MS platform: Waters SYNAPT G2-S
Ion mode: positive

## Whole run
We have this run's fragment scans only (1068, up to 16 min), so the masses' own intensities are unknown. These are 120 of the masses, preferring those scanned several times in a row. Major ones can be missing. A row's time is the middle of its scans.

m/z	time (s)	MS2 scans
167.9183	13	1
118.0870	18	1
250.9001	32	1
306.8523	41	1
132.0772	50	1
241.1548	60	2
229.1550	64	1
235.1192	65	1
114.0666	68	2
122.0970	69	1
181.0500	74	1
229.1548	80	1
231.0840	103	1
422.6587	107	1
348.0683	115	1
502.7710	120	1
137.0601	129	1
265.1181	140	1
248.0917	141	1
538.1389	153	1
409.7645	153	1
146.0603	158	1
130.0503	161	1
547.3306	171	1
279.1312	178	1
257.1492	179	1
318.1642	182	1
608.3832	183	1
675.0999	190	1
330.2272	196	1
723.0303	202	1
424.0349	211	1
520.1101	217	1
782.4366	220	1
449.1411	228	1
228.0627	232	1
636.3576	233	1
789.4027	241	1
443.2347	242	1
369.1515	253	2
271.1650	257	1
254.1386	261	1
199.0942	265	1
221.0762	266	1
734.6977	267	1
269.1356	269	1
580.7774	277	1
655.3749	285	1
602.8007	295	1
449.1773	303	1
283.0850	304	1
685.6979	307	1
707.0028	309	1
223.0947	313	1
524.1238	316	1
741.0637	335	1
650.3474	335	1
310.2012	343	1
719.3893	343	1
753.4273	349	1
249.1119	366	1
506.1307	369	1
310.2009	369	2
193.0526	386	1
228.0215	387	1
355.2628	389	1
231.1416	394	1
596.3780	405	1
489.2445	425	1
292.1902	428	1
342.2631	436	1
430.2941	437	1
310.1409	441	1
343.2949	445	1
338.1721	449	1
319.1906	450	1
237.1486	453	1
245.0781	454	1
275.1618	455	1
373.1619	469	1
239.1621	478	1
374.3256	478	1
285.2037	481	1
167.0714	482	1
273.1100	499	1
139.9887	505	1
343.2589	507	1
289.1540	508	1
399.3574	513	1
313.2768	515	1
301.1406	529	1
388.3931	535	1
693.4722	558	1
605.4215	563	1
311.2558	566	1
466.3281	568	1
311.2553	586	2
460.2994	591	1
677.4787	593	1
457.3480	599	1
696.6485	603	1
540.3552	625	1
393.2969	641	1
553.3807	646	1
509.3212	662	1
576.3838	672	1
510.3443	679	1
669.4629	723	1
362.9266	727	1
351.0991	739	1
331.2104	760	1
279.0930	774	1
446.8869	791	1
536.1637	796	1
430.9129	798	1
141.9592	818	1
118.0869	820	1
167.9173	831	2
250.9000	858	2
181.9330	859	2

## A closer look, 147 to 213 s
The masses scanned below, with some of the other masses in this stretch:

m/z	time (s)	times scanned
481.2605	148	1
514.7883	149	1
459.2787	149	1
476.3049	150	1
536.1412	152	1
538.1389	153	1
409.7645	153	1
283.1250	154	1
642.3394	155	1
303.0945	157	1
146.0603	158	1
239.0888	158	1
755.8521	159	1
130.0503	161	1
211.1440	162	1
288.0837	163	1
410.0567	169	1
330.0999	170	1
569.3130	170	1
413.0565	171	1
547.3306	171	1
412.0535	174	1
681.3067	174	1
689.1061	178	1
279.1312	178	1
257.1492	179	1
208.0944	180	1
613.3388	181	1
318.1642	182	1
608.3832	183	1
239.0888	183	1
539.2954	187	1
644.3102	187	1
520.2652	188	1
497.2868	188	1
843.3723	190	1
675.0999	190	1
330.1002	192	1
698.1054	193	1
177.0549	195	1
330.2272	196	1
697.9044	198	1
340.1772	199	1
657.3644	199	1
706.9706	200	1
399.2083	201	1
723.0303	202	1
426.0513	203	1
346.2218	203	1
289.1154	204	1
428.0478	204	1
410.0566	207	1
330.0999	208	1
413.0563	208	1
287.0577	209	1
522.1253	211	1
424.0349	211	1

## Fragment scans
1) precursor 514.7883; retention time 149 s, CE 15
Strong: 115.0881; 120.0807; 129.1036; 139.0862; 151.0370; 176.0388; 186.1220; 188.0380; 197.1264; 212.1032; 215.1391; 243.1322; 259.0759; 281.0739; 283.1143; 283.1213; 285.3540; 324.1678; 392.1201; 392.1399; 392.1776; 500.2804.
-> Small ions: 129.1036 C6H13N2O+, 120.0807 C8H10N+, 115.0881 C5H11N2O+.

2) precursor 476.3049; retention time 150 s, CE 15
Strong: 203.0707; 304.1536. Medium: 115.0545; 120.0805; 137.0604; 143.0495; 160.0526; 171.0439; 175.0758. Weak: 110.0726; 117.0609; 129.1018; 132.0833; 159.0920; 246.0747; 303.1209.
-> Likely decaethylene glycol, OCCOCCOCCOCCOCCOCCOCCOCCOCCOCCO (C20H42O11, [M+NH4]+). Estimated probability 0.81. Class: Organooxygen compounds. A better scan would help confirm this.
Assigned peaks:
115.0545 C9H7+
137.0604 C8H9O2+
143.0495 C10H7O+
171.0439 C11H7O2+
175.0758 C11H11O2+
203.0707 C12H11O3+
Chance of each structure for C20H42O11 [M+NH4]+:
0.81 decaethylene glycol, OCCOCCOCCOCCOCCOCCOCCOCCOCCOCCO
0.19 something else

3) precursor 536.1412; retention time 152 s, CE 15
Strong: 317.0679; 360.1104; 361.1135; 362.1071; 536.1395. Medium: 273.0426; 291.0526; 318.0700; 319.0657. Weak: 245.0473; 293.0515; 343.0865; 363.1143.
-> Tentative formulas, best first: C24H26NO13+ 0.26. Neutral losses: C6H8O6 to 360.1104.

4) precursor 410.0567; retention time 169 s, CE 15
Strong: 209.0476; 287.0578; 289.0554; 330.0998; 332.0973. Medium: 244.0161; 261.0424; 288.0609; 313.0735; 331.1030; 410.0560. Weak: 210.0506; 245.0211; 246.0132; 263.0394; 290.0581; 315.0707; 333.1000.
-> Likely formula C17H16ClN3O5S ([M+H]+, ion C17H17ClN3O5S+). Estimated probability 0.99. Class: Benzoxazines.
Assigned peaks:
261.0424 C13H10ClN2O2+
287.0578 C15H12ClN2O2+
313.0735 C17H14ClN2O2+ (H3NO3S lost)
330.0998 C17H17ClN3O2+ (SO3 lost)
410.0560 precursor
Chance of each structure for C17H16ClN3O5S [M+H]+:
0.09 O=S(=O)(O)Oc1ccc2c(c1)N=C(N1CCNCC1)c1cc(Cl)ccc1O2 (in silico)
0.06 O=S(=O)(O)Oc1ccc2c(c1)Oc1ccc(Cl)cc1C(N1CCNCC1)=N2 (in silico)
0.85 something else

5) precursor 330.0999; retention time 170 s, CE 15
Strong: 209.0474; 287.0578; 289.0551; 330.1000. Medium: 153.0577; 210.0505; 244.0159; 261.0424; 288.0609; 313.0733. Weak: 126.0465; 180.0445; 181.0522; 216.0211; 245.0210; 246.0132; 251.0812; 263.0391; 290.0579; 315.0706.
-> Likely formula C17H16ClN3O2 ([M+H]+, ion C17H17ClN3O2+). Estimated probability 1.00.
Assigned peaks:
181.0522 C9H10ClN2+
209.0474 C10H10ClN2O+
244.0159 C13H7ClNO2+ (C4H10N2 lost)
261.0424 C13H10ClN2O2+ (C4H7N lost)
287.0578 C15H12ClN2O2+ (C2H5N lost)
313.0733 C17H14ClN2O2+ (NH3 lost)
330.1000 precursor
Chance of each structure for C17H16ClN3O2 [M+H]+:
0.16 8-Hydroxyamoxapine, Oc1ccc2c(c1)N=C(N1CCNCC1)c1cc(Cl)ccc1O2
0.16 7-Hydroxyamoxapine, Oc1ccc2c(c1)Oc1ccc(Cl)cc1C(N1CCNCC1)=N2
0.68 something else

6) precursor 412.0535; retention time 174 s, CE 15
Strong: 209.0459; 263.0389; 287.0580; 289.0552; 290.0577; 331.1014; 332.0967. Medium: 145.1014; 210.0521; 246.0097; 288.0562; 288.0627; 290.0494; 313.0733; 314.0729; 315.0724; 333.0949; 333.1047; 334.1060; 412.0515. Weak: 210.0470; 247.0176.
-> Likely formula C17H16ClN3O5S ([M+H]+, ion C17H17ClN3O5S+). Estimated probability 0.90. Class: Benzoxazines. The selected precursor is its M+2 isotope peak.

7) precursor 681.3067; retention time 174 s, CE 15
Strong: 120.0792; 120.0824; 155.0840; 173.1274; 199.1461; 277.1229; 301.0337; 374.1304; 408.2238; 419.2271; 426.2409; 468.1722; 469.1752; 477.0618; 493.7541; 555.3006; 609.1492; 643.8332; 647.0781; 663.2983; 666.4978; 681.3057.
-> Best formula C36H42F2N4O7 as [M+H]+; not identified further.
Assigned peaks:
120.0824 C5H11FNO+
155.0840 C4H12FN2O3+
173.1274 C8H17N2O2+
199.1461 C10H19N2O2+
408.2238 C25H28F2N3+
468.1722 C25H24F2N3O4+
663.2983 C36H41F2N4O6+ (H2O lost)
681.3057 precursor

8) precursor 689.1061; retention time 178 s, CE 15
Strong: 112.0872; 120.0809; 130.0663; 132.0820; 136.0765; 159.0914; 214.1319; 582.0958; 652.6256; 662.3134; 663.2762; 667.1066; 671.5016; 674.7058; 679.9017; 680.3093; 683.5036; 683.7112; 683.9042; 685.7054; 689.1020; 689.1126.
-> Small ions: 132.0820 C9H10N+, 130.0663 C9H8N+, 120.0809 C8H10N+. The spectrum may be mixed.

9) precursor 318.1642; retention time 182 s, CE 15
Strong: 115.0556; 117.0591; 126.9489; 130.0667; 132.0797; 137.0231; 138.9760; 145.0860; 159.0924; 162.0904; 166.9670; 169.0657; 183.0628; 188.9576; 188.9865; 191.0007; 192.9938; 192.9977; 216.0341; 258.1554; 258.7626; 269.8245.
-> Tentative composition C13H24N3O6+. This spectrum alone may not be enough to confirm it. Much of the strong signal is not assigned to this ion.

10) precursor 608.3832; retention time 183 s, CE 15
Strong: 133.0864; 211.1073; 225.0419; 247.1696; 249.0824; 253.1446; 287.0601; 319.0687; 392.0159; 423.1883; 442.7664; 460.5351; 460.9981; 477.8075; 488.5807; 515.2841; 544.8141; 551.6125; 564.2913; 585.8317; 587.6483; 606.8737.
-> Ion formula C26H58NO14+; adduct and structure open. A better scan would help confirm this. Much of the strong signal is not assigned to this ion.

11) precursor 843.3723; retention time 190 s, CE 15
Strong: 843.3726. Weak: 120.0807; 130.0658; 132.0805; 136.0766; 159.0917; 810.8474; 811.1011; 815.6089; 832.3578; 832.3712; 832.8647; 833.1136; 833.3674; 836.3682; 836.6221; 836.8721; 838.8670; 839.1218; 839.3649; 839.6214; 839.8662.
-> Likely multiply charged ion. This ion alone may not settle the call. Estimated probability 0.90. The spectrum may be mixed.

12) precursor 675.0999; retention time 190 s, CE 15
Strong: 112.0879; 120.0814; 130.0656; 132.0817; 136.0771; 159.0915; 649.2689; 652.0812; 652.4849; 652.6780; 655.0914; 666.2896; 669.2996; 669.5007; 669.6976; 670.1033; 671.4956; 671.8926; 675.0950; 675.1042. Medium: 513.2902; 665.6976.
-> Small ions: 132.0817 C9H10N+, 130.0656 C9H8N+, 120.0814 C8H10N+. The spectrum may be mixed.

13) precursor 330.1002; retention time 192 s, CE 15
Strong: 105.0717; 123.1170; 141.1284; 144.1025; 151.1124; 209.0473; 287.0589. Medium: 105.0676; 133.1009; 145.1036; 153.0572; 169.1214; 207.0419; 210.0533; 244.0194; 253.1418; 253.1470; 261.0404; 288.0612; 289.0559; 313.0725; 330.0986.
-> Tentative composition C17H17ClN3O2+.

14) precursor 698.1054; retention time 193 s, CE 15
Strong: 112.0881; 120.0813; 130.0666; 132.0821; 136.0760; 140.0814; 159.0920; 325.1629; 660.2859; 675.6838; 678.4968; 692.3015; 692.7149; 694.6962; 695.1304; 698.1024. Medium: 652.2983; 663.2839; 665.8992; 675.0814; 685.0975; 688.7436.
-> Small ions: 132.0821 C9H10N+, 120.0813 C8H10N+. The spectrum may be mixed.

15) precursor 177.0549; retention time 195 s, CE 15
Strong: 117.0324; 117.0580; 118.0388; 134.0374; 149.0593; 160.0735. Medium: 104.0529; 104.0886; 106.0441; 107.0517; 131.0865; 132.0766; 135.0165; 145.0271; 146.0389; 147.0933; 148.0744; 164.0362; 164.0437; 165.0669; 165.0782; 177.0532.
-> Ion formula C10H9O3+; adduct and structure open. Much of the strong signal is not assigned to this ion.

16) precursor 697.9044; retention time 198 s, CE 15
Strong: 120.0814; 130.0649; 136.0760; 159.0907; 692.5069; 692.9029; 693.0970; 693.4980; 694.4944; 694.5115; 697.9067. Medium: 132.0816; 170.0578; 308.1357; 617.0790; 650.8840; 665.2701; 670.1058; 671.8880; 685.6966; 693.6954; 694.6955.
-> Small ions: 132.0816 C9H10N+, 120.0814 C8H10N+. The spectrum may be mixed.

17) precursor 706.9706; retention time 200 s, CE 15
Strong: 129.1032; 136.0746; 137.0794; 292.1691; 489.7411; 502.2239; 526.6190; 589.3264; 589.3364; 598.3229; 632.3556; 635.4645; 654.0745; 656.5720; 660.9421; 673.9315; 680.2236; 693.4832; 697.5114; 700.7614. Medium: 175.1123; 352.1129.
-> Small ions: 129.1032 C6H13N2O+. The spectrum may be mixed.

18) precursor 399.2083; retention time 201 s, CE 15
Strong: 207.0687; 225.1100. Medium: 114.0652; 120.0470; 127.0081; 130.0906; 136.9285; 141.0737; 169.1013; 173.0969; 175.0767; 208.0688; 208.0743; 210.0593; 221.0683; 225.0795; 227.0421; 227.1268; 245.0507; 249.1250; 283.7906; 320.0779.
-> Small ions: 169.1013 C13H13+, 114.0652 C4H8N3O+.

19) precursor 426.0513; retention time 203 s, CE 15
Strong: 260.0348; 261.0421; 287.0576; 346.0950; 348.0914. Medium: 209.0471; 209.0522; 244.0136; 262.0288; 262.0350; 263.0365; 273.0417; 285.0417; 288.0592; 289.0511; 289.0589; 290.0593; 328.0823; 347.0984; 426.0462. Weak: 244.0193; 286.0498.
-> Tentative formulas, best first: C14H20NO10S2+ 0.23. Neutral losses: SO3 to 346.0950.

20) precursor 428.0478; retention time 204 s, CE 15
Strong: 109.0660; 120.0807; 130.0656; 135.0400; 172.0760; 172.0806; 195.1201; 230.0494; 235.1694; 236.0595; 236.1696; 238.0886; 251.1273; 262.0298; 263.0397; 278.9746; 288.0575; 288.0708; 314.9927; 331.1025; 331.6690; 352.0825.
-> Small ions: 130.0656 C9H8N+, 120.0807 C8H10N+, 109.0660 C7H9O+.

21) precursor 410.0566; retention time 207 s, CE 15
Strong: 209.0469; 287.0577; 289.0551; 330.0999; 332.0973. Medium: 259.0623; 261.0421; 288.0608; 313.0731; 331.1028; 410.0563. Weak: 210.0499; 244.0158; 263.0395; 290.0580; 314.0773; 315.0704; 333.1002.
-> Likely formula C17H16ClN3O5S ([M+H]+, ion C17H17ClN3O5S+). Estimated probability 0.99. Class: Benzoxazines.
Assigned peaks:
261.0421 C13H10ClN2O2+
287.0577 C15H12ClN2O2+
313.0731 C17H14ClN2O2+ (H3NO3S lost)
330.0999 C17H17ClN3O2+ (SO3 lost)
410.0563 precursor
Chance of each structure for C17H16ClN3O5S [M+H]+:
0.09 O=S(=O)(O)Oc1ccc2c(c1)N=C(N1CCNCC1)c1cc(Cl)ccc1O2 (in silico)
0.06 O=S(=O)(O)Oc1ccc2c(c1)Oc1ccc(Cl)cc1C(N1CCNCC1)=N2 (in silico)
0.85 something else

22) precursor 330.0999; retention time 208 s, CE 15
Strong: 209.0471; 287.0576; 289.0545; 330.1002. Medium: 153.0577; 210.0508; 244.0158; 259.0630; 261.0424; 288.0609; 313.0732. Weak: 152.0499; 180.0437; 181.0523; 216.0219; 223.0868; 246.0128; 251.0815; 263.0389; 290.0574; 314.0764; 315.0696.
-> Likely formula C17H16ClN3O2 ([M+H]+, ion C17H17ClN3O2+). Estimated probability 1.00.
Assigned peaks:
181.0523 C9H10ClN2+
209.0471 C10H10ClN2O+
244.0158 C13H7ClNO2+ (C4H10N2 lost)
259.0630 C14H12ClN2O+ (C3H5NO lost)
261.0424 C13H10ClN2O2+ (C4H7N lost)
263.0389 C16H8ClN2+
287.0576 C15H12ClN2O2+ (C2H5N lost)
313.0732 C17H14ClN2O2+ (NH3 lost)
330.1002 precursor
Chance of each structure for C17H16ClN3O2 [M+H]+:
0.16 8-Hydroxyamoxapine, Oc1ccc2c(c1)N=C(N1CCNCC1)c1cc(Cl)ccc1O2
0.16 7-Hydroxyamoxapine, Oc1ccc2c(c1)Oc1ccc(Cl)cc1C(N1CCNCC1)=N2
0.68 something else

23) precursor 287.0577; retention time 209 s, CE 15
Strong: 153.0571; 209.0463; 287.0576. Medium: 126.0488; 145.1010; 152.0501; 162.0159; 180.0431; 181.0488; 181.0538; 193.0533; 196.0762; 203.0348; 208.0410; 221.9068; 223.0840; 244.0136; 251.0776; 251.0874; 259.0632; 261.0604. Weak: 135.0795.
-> Tentative formulas, best first: C12H15O6S+ 0.42.

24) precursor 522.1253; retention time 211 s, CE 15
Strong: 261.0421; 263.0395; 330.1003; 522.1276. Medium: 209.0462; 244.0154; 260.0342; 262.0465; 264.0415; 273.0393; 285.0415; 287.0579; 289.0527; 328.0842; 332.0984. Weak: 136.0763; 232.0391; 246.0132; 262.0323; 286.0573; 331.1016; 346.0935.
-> Tentative formulas, best first: C15H30N3O13P2+ 0.31; C18H29NNaO13S+ 0.11.

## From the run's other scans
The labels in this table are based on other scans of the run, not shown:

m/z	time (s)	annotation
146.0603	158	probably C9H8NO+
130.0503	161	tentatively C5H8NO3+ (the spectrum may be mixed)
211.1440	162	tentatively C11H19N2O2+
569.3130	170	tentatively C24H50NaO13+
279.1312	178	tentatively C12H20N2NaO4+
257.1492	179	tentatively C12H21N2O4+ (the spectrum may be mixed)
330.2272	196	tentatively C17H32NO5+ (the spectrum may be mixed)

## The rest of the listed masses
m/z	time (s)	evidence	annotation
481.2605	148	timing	probably [M+Na]+ of the molecule that gives 476.3049 (likely decaethylene glycol), usually a lab contaminant
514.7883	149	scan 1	not assigned
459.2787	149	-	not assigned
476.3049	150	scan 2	likely decaethylene glycol, C20H42O11 [M+NH4]+, usually a lab contaminant
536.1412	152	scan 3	not assigned
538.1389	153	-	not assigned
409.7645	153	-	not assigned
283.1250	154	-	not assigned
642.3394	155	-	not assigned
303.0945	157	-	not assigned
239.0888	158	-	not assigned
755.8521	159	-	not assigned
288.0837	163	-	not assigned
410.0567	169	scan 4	probably C17H16ClN3O5S [M+H]+
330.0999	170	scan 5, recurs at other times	probably C17H16ClN3O2 [M+H]+ (perhaps background, or a peak's tail)
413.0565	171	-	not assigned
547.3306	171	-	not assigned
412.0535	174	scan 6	perhaps an isotope peak of C17H17ClN3O5S+
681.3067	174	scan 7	probably C36H42F2N4O7 [M+H]+
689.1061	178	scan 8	not assigned
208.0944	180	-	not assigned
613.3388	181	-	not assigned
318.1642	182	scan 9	tentatively C13H24N3O6+ (the spectrum may be mixed)
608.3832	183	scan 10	probably C26H58NO14+ (the spectrum may be mixed)
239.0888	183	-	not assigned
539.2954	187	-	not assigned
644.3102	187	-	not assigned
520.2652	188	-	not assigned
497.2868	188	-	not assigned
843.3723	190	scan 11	probably a multiply charged ion
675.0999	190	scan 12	not assigned
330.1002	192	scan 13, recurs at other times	tentatively C17H17ClN3O2+ (perhaps background, or a peak's tail)
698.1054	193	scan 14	not assigned
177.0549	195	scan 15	probably C10H9O3+ (the spectrum may be mixed)
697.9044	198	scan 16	not assigned
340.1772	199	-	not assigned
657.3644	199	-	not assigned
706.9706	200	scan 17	not assigned
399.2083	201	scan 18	not assigned
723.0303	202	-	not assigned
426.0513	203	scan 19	not assigned
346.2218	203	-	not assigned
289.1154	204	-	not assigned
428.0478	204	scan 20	not assigned
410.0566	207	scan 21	probably C17H16ClN3O5S [M+H]+
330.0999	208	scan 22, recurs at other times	probably C17H16ClN3O2 [M+H]+ (perhaps background, or a peak's tail)
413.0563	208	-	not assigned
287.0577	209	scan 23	not assigned
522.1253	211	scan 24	not assigned
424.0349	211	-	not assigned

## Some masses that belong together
- At 150 s, 2 masses probably come from one molecule, likely decaethylene glycol (C20H42O11), usually a lab contaminant: 476.3049 [M+NH4]+ and 481.2605 [M+Na]+.